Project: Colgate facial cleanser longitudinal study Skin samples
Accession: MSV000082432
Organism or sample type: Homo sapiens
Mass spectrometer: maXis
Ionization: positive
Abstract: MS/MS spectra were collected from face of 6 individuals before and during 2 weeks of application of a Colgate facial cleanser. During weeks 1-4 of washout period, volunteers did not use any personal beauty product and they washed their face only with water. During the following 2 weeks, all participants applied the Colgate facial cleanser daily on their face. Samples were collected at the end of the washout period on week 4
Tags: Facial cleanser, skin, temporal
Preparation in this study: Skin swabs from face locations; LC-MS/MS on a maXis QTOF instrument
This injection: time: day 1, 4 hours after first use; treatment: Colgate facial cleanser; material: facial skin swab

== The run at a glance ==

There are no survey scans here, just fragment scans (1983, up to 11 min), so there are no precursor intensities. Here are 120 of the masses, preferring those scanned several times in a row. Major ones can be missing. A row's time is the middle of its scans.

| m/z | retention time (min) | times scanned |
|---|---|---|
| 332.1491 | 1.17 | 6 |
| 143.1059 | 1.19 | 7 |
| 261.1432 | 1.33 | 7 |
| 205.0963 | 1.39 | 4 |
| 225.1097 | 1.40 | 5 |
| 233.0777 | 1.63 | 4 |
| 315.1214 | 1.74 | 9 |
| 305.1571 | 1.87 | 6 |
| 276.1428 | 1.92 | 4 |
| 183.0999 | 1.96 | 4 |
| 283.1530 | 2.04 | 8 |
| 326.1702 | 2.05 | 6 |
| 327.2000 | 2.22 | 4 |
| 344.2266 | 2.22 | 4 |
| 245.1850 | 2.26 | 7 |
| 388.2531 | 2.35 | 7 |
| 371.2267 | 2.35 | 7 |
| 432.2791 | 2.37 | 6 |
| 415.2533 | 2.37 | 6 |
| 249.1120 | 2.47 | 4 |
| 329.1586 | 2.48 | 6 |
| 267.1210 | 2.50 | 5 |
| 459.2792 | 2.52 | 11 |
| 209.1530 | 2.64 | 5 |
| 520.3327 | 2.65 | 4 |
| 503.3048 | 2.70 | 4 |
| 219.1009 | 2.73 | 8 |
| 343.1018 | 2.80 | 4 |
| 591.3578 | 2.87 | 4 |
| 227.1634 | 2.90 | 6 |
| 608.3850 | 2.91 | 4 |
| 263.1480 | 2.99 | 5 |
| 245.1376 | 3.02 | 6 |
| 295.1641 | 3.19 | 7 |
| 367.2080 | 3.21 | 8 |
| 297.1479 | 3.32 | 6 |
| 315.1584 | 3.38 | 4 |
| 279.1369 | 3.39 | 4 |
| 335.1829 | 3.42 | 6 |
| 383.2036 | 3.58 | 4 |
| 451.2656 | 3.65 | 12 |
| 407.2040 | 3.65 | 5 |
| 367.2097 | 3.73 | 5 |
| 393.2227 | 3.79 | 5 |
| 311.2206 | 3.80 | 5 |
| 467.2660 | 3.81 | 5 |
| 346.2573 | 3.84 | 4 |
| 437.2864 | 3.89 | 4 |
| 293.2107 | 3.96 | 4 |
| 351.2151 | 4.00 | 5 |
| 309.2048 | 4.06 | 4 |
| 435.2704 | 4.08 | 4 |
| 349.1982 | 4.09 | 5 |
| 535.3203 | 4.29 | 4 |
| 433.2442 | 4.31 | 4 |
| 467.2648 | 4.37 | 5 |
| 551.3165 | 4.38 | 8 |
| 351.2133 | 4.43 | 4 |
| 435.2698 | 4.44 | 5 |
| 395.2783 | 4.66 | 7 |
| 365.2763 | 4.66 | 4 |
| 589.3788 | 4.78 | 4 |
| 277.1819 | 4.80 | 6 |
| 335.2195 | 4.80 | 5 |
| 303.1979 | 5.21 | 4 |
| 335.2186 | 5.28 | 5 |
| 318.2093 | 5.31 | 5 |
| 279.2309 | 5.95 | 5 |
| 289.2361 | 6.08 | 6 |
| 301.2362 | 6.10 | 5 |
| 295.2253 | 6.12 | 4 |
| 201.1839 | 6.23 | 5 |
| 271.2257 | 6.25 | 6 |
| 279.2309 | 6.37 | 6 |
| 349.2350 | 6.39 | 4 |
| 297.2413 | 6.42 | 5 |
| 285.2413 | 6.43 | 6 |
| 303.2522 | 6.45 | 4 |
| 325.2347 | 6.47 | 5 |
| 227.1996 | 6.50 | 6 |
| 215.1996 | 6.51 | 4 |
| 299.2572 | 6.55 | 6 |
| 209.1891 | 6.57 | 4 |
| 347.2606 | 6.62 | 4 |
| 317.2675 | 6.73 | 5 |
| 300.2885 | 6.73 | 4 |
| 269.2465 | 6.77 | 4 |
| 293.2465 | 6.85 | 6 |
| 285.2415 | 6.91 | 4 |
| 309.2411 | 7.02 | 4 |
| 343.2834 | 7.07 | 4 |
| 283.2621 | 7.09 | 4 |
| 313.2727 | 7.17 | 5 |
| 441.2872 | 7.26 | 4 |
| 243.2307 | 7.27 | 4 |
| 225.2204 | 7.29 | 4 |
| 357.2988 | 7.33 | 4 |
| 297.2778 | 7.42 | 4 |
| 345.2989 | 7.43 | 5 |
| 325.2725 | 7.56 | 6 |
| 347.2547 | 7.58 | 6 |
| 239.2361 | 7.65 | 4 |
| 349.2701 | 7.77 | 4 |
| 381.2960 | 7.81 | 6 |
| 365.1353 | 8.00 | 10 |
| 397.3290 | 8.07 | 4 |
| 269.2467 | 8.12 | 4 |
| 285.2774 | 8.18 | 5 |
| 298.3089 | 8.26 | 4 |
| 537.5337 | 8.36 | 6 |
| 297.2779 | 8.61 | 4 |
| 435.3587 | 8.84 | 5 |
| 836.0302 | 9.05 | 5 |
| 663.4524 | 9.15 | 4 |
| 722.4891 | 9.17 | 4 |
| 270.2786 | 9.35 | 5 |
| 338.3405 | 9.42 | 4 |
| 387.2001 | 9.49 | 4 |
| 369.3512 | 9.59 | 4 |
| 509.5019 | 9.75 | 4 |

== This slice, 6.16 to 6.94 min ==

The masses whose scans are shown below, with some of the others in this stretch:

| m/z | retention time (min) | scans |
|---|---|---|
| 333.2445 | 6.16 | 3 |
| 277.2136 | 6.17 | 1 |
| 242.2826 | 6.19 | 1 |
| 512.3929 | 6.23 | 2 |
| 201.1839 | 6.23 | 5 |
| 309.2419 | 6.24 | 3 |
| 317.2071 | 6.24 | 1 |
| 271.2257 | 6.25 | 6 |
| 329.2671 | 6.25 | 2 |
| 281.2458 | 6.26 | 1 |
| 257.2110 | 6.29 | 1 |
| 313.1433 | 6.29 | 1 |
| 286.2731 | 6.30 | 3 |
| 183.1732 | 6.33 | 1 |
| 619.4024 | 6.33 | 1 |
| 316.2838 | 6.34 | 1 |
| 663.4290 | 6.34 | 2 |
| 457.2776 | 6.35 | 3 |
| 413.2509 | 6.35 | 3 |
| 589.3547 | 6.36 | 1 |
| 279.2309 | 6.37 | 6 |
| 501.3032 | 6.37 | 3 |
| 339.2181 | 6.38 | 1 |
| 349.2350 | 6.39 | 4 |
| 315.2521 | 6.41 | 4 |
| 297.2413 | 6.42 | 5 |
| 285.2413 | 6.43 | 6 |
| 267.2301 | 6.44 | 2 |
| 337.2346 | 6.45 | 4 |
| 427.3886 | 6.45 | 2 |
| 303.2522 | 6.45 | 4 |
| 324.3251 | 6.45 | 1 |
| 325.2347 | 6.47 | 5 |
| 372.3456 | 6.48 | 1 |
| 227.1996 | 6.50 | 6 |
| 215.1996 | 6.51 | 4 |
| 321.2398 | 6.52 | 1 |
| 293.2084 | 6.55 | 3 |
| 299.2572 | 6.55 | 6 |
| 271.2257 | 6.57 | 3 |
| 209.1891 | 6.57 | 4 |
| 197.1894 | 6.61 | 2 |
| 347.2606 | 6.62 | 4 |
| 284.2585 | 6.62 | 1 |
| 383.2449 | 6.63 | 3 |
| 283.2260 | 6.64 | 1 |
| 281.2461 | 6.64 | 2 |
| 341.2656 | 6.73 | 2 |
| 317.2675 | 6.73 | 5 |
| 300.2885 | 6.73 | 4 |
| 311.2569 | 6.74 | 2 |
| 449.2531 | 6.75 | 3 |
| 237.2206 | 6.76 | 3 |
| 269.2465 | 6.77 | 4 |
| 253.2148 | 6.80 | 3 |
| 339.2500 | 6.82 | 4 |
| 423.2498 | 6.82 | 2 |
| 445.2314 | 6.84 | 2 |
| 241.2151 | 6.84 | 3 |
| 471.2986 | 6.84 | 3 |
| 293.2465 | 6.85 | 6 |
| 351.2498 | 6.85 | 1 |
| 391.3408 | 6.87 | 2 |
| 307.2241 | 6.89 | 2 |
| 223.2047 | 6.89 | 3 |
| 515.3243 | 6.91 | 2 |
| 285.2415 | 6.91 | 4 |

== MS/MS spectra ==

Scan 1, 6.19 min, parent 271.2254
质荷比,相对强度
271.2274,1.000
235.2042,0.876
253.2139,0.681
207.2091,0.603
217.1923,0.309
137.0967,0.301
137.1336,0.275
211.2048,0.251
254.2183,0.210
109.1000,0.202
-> Ion C16H31O3+, likely [M+H]+ of C16H30O3; structure open. Confidence 0.79.
Peak assignments: 271.2274 = C16H31O3+ precursor | 253.2139 = C16H29O2+ | 235.2042 = C16H27O+ | 211.2048 = C14H27O+ | 207.2091 = C15H27+ | 137.0967 = C9H13O+ | 109.1000 = C8H13+

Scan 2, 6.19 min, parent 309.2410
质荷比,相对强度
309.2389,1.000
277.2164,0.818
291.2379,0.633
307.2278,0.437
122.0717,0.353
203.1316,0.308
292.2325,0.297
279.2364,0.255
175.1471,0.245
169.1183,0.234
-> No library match. No confident formula. Precursor loses CH4O to 277.2164.

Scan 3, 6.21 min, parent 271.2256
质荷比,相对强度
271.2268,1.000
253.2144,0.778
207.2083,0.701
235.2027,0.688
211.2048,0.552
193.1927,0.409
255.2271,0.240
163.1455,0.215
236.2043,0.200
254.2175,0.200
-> Composition C16H31O3+; not identified further.

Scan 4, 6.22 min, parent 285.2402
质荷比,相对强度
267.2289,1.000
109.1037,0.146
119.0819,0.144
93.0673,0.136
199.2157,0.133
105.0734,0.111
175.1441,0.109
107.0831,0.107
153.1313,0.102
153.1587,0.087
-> Composition C17H33O3+; not identified further. This scan alone may not settle the call.

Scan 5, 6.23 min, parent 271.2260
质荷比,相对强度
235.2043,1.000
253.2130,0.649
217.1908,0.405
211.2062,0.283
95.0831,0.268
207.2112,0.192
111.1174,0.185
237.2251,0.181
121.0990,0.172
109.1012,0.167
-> Composition C16H31O3+; not identified further. Confidence 0.97.
Peak assignments: 235.2043 = C16H27O+ | 211.2062 = C14H27O+ | 207.2112 = C15H27+ | 111.1174 = C8H15+ | 109.1012 = C8H13+

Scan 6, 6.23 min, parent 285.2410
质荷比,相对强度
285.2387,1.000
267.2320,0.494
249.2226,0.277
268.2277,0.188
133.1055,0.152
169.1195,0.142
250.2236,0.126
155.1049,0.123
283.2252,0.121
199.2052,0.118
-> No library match. No confident formula. Precursor loses H2O to 267.2320.

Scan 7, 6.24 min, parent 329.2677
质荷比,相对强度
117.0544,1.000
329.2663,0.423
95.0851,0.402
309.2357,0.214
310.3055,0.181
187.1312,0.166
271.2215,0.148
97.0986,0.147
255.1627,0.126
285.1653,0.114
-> Ion C19H37O4+, likely [M+H]+ of C19H36O4; structure open. Confidence 0.71.
Peak assignments: 329.2663 = C19H37O4+ precursor | 187.1312 = C10H19O3+ | 117.0544 = C5H9O3+ | 95.0851 = C7H11+

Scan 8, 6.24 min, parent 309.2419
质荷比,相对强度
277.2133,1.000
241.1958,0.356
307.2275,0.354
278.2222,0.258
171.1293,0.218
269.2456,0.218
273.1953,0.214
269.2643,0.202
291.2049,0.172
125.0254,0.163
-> Composition C19H33O3+; not identified further. Much of the strong signal is not assigned to this ion.

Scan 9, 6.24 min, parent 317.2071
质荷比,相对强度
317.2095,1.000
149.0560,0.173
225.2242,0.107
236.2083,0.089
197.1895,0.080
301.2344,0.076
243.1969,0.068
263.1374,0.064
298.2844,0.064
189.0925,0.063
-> Tentative composition C18H30NaO3+. This scan alone may not settle the call.

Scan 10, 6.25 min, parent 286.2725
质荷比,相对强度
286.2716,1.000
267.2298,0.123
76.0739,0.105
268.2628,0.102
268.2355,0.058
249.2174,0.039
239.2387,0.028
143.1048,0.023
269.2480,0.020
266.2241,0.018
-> Tentative composition C17H36NO2+.

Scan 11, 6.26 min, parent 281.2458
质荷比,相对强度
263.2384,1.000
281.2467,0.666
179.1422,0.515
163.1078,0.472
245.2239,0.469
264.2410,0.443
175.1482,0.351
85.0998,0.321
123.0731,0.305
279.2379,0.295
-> Tentative composition C18H33O2+.

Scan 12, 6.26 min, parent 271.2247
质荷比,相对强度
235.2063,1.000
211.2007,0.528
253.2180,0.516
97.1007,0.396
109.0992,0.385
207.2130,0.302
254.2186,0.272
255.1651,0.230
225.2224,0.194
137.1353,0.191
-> Composition C16H31O3+; not identified further. This scan alone may not settle the call.

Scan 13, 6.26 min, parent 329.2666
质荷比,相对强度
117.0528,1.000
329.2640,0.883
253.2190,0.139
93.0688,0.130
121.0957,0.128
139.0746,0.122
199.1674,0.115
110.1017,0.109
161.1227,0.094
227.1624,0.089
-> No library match. No confident formula. Small ions: 121.0957 C4H13N2O2+.

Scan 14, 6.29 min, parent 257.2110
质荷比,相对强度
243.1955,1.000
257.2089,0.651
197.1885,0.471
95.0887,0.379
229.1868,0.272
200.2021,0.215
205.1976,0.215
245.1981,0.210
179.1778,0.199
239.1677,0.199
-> Tentative composition C15H29O3+.

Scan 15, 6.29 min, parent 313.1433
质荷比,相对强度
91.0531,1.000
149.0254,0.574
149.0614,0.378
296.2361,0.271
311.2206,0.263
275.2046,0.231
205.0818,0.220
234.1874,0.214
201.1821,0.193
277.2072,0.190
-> [M+H]+ of C19H20O4; a weak lead is Benzyl butyl phthalate, CCCCOC(=O)c1ccccc1C(=O)OCc1ccccc1 or something close to it. Much of the strong signal is not assigned to this ion.

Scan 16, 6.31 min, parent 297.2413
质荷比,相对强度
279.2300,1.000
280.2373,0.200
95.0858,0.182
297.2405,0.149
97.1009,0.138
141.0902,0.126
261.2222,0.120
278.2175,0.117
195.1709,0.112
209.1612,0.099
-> Composition C18H33O3+; not identified further. Confidence 1.00. Likely class: Fatty Acyls.
Peak assignments: 297.2405 = C18H33O3+ precursor | 279.2300 = C18H31O2+ | 261.2222 = C18H29O+ | 141.0902 = C8H13O2+ | 97.1009 = C7H13+ | 95.0858 = C7H11+

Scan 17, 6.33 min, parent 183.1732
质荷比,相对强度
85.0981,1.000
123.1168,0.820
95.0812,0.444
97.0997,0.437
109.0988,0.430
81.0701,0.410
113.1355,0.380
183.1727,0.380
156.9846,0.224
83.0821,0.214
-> Composition C12H23O+; not identified further. This scan alone may not settle the call. Much of the strong signal is not assigned to this ion.

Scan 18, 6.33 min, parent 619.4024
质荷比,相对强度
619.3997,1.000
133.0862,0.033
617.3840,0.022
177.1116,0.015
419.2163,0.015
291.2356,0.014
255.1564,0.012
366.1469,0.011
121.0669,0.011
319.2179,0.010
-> Tentative composition C30H60NaO11+. Another ion of the same compound would help confirm this.

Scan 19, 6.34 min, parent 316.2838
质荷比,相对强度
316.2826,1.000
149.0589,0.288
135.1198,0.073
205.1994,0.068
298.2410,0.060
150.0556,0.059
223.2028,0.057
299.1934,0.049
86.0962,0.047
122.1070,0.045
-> Tentative composition C18H38NO3+.

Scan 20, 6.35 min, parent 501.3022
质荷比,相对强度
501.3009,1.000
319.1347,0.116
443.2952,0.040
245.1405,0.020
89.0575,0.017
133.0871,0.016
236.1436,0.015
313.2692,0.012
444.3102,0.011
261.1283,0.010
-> [M+Na]+ of C24H46O9; a weak lead is CCCCCCCCCCCC(=O)OCCOCCOCCOCCOCCOCC(=O)O or something close to it. This scan alone may not settle the call. Confidence 0.69.
Peak assignments: 501.3009 = C24H46NaO9+ precursor | 443.2952 = C22H44NaO7+ | 319.1347 = C12H24NaO8+

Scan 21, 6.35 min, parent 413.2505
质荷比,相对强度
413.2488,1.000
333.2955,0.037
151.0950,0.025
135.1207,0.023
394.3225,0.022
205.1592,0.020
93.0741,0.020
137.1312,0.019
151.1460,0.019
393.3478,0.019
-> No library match. No confident formula. Precursor loses SO3 to 333.2955.

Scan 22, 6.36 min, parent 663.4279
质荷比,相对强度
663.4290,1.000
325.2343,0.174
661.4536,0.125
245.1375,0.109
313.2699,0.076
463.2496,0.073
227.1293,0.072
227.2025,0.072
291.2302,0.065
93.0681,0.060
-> Composition C32H64NaO12+; not identified further. Another ion of the same compound would help confirm this.

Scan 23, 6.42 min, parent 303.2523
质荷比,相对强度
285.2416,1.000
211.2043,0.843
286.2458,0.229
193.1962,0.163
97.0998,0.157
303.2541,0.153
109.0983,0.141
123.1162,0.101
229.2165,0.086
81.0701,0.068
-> Tentative: MG 14:0 (C17H34O4, [M+H]+). The spectrum gives chain length, not branching or attachment site. Compound class: monoacylglycerol.
Peak assignments: 303.2541 = C17H35O4+ precursor | 285.2416 = C17H33O3+ | 229.2165 = C14H29O2+ | 211.2043 = C14H27O+ | 193.1962 = C14H25+ | 123.1162 = C9H15+ | 97.0998 = C7H13+ | 81.0701 = C6H9+

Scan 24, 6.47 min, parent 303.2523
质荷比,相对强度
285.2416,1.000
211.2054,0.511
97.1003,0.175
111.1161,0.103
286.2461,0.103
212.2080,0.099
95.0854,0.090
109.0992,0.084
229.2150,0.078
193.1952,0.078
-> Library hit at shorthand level: MG 14:0 | C17H34O4 | [M+H]+. The spectrum gives chain length, not branching or attachment site. Compound class: monoacylglycerol.
Peak assignments: 285.2416 = C17H33O3+ | 229.2150 = C14H29O2+ | 211.2054 = C14H27O+ | 193.1952 = C14H25+ | 111.1161 = C8H15+ | 97.1003 = C7H13+ | 95.0854 = C7H11+

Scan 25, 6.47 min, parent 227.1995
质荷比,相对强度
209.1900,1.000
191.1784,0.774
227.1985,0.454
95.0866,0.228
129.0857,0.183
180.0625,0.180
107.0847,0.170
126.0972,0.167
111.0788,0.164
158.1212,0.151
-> Ion C14H27O2+, likely [M+H]+ of C14H26O2; structure open. Confidence 0.96. Likely class: Lactones.
Possible structures for C14H26O2 [M+H]+ (probability): delta-Tetradecalactone, CCCCCCCCCC1CCCC(=O)O1 38% | gamma-Tetradecalactone, CCCCCCCCCCC1CCC(=O)O1 5% | not listed 57%
Peak assignments: 227.1985 = C14H27O2+ precursor | 209.1900 = C14H25O+ | 191.1784 = C14H23+ | 107.0847 = C8H11+ | 95.0866 = C7H11+

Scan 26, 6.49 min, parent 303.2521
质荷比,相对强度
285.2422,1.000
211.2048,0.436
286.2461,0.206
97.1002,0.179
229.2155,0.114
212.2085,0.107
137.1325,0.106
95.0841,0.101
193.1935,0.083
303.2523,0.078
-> MG 14:0, C17H34O4, [M+H]+ (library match). Branching and the place of the chain on the backbone are not determined. Belongs to monoacylglycerol.
Peak assignments: 303.2523 = C17H35O4+ precursor | 285.2422 = C17H33O3+ | 229.2155 = C14H29O2+ | 211.2048 = C14H27O+ | 193.1935 = C14H25+ | 137.1325 = C10H17+ | 97.1002 = C7H13+ | 95.0841 = C7H11+

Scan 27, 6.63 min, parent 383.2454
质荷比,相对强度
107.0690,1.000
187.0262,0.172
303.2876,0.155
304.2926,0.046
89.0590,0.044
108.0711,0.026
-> [M+H]+ of C18H38O6S; probably 2-(2-tetradecoxyethoxy)ethyl hydrogen sulfate, CCCCCCCCCCCCCCOCCOCCOS(=O)(=O)O or a near isomer. Confidence 0.75. Likely class: Organic sulfuric acids and derivatives.
Peak assignments: 303.2876 = C18H39O3+ | 187.0262 = C4H11O6S+ | 107.0690 = C4H11O3+ | 89.0590 = C4H9O2+

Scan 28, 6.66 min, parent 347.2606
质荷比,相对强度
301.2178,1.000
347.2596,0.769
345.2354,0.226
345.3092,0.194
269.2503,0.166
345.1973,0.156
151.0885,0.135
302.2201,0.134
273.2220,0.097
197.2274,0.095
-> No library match. Ranked ion formulas (unconfirmed): C19H39O3S+, score 0.09. Precursor loses C2H6O to 301.2178.

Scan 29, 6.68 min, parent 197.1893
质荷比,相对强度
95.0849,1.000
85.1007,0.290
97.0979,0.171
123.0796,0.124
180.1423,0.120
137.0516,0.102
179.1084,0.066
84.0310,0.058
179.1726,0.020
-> Ion C13H25O+, likely [M+H]+ of C13H24O; structure open. Confidence 0.74.
Possible structures for C13H24O [M+H]+ (probability): 2-Methylcyclododecanone, CC1CCCCCCCCCCC1=O 13% | not listed 87%
Peak assignments: 95.0849 = C7H11+ | 85.1007 = C6H13+

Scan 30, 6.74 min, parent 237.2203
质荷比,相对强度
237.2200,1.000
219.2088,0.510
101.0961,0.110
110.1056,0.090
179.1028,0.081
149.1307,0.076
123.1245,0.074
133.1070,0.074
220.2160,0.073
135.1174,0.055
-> Composition C16H29O+; not identified further. Possibly formed in the source. Confidence 0.98.
Peak assignments: 237.2200 = C16H29O+ precursor | 219.2088 = C16H27+ | 135.1174 = C10H15+ | 101.0961 = C6H13O+

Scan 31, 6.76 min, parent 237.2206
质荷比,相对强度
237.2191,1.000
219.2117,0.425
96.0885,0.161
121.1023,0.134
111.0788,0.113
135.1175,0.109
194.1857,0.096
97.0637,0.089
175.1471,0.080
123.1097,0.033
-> Composition C16H29O+; not identified further. Possibly formed in the source. Confidence 1.00.
Peak assignments: 237.2191 = C16H29O+ precursor | 219.2117 = C16H27+ | 175.1471 = C13H19+ | 135.1175 = C10H15+ | 121.1023 = C9H13+ | 97.0637 = C6H9O+

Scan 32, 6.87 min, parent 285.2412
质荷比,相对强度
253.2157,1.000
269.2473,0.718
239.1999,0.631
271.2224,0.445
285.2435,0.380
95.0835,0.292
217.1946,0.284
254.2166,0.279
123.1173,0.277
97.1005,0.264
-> Composition C17H33O3+; not identified further. Confidence 0.92.
Possible structures for C17H32O3 [M+H]+ (probability): methyl 15-oxohexadecanoate, COC(=O)CCCCCCCCCCCCCC(C)=O 10% | methyl 3-oxohexadecanoate, CCCCCCCCCCCCCC(=O)CC(=O)OC 8% | not listed 82%
Peak assignments: 285.2435 = C17H33O3+ precursor | 253.2157 = C16H29O2+ | 239.1999 = C15H27O2+ | 217.1946 = C16H25+ | 123.1173 = C9H15+ | 97.1005 = C7H13+

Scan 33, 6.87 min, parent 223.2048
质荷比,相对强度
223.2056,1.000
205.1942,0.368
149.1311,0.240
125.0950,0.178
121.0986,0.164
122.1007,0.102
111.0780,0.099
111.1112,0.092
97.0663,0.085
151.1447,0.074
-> Ion C15H27O+, likely [M+H]+ of C15H26O; structure open. Confidence 0.95.
Possible structures for C15H26O [M+H]+ (probability): Cubebol, CC(C)C1CCC(C)C23CCC(C)(O)C2C13 43% | 4,7,7,10-tetramethyl-12-oxatricyclo[6.3.1.01,5]dodecane, CC1CC2OC3(CCC(C)C3CC2(C)C)C1 4% | not listed 53%
Peak assignments: 223.2056 = C15H27O+ precursor | 205.1942 = C15H25+ | 149.1311 = C11H17+ | 125.0950 = C8H13O+

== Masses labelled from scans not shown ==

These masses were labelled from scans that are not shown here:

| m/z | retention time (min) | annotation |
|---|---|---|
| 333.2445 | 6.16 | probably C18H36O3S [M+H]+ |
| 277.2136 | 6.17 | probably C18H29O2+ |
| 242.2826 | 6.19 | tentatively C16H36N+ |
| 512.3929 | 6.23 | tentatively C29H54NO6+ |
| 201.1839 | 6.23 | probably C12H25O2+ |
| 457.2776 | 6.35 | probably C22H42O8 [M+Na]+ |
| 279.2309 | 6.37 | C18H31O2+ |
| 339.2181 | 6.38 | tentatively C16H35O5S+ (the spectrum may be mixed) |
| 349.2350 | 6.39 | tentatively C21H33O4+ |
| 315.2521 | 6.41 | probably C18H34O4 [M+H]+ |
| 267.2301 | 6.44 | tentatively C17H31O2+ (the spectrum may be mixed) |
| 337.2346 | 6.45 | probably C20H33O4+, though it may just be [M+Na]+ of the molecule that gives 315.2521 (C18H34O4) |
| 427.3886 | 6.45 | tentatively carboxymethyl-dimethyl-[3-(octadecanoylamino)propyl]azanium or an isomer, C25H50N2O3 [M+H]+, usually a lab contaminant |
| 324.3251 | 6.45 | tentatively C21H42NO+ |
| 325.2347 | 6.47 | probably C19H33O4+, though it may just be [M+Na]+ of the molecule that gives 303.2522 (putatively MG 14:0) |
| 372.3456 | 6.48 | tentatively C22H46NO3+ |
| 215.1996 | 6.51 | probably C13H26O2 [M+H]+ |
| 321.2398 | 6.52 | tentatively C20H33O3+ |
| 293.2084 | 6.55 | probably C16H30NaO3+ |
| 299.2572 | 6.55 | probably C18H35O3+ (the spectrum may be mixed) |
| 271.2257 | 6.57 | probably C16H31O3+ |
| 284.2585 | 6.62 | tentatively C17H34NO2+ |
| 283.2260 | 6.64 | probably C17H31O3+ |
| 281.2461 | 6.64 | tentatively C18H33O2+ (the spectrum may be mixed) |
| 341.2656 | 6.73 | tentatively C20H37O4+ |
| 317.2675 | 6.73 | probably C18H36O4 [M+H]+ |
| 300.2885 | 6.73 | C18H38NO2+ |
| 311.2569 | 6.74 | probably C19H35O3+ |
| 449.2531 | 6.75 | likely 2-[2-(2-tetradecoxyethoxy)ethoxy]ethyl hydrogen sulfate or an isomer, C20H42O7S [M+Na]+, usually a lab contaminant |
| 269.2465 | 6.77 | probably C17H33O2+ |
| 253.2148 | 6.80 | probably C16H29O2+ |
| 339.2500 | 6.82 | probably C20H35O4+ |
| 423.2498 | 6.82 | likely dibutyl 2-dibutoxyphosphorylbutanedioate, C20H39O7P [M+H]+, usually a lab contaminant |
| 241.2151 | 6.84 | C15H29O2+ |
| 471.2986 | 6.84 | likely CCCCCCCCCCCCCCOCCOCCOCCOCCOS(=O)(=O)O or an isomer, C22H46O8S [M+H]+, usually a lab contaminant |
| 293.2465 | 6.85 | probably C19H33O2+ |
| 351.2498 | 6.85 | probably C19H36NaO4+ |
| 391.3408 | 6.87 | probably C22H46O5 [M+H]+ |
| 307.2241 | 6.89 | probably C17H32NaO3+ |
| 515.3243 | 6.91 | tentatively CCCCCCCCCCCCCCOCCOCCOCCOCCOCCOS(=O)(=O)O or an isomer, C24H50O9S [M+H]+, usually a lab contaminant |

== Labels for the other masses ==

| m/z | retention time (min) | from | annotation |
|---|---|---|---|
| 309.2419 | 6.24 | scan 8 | probably C19H33O3+ (the spectrum may be mixed) |
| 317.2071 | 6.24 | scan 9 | tentatively C18H30NaO3+ |
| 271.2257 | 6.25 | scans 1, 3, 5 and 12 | probably C16H30O3 [M+H]+ |
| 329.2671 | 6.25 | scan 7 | probably C19H36O4 [M+H]+ |
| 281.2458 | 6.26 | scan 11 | tentatively C18H33O2+ |
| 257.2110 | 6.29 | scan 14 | tentatively C15H29O3+ |
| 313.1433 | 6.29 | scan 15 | tentatively Benzyl butyl phthalate or an isomer, C19H20O4 [M+H]+ (the spectrum may be mixed), usually a lab contaminant |
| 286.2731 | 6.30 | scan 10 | tentatively C17H36NO2+ |
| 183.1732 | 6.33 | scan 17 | probably C12H23O+ (the spectrum may be mixed) |
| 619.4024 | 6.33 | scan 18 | tentatively C30H60NaO11+ |
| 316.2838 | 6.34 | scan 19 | tentatively C18H38NO3+ |
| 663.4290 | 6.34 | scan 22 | probably C32H64NaO12+ |
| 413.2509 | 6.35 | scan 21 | no label |
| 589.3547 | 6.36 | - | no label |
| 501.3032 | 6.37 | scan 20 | tentatively CCCCCCCCCCCC(=O)OCCOCCOCCOCCOCCOCC(=O)O or an isomer, C24H46O9 [M+Na]+, usually a lab contaminant |
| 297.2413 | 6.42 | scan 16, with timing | probably [M+H-H2O]+ of the molecule that gives 315.2521 (C18H34O4) |
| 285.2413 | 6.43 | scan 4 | probably C17H33O3+ |
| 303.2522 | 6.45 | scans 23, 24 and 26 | putatively MG 14:0, C17H34O4 [M+H]+ |
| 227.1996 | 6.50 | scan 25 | probably C14H26O2 [M+H]+ |
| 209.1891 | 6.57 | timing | probably [M+H-H2O]+ of the molecule that gives 227.1996 (C14H26O2) |
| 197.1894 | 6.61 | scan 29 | probably C13H24O [M+H]+ |
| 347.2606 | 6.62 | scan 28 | no label |
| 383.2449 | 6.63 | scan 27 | likely 2-(2-tetradecoxyethoxy)ethyl hydrogen sulfate or an isomer, C18H38O6S [M+H]+, usually a lab contaminant |
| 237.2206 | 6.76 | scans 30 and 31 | C16H29O+ |
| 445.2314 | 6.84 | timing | probably [M+Na]+ of the molecule that gives 423.2498 (likely dibutyl 2-dibutoxyphosphorylbutanedioate), usually a lab contaminant |
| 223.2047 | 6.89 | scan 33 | probably C15H26O [M+H]+ |
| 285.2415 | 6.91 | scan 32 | C17H33O3+ |

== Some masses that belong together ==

- At 6.41 min, 2 masses probably come from one molecule, C18H34O4: 315.2521 [M+H]+ and 297.2413 [M+H-H2O]+.
- At 6.50 min, 2 masses probably come from one molecule, C14H26O2: 227.1996 [M+H]+ and 209.1891 [M+H-H2O]+.
- At 6.82 min, 2 masses probably come from one molecule, likely dibutyl 2-dibutoxyphosphorylbutanedioate (C20H39O7P), usually a lab contaminant: 423.2498 [M+H]+ and 445.2314 [M+Na]+.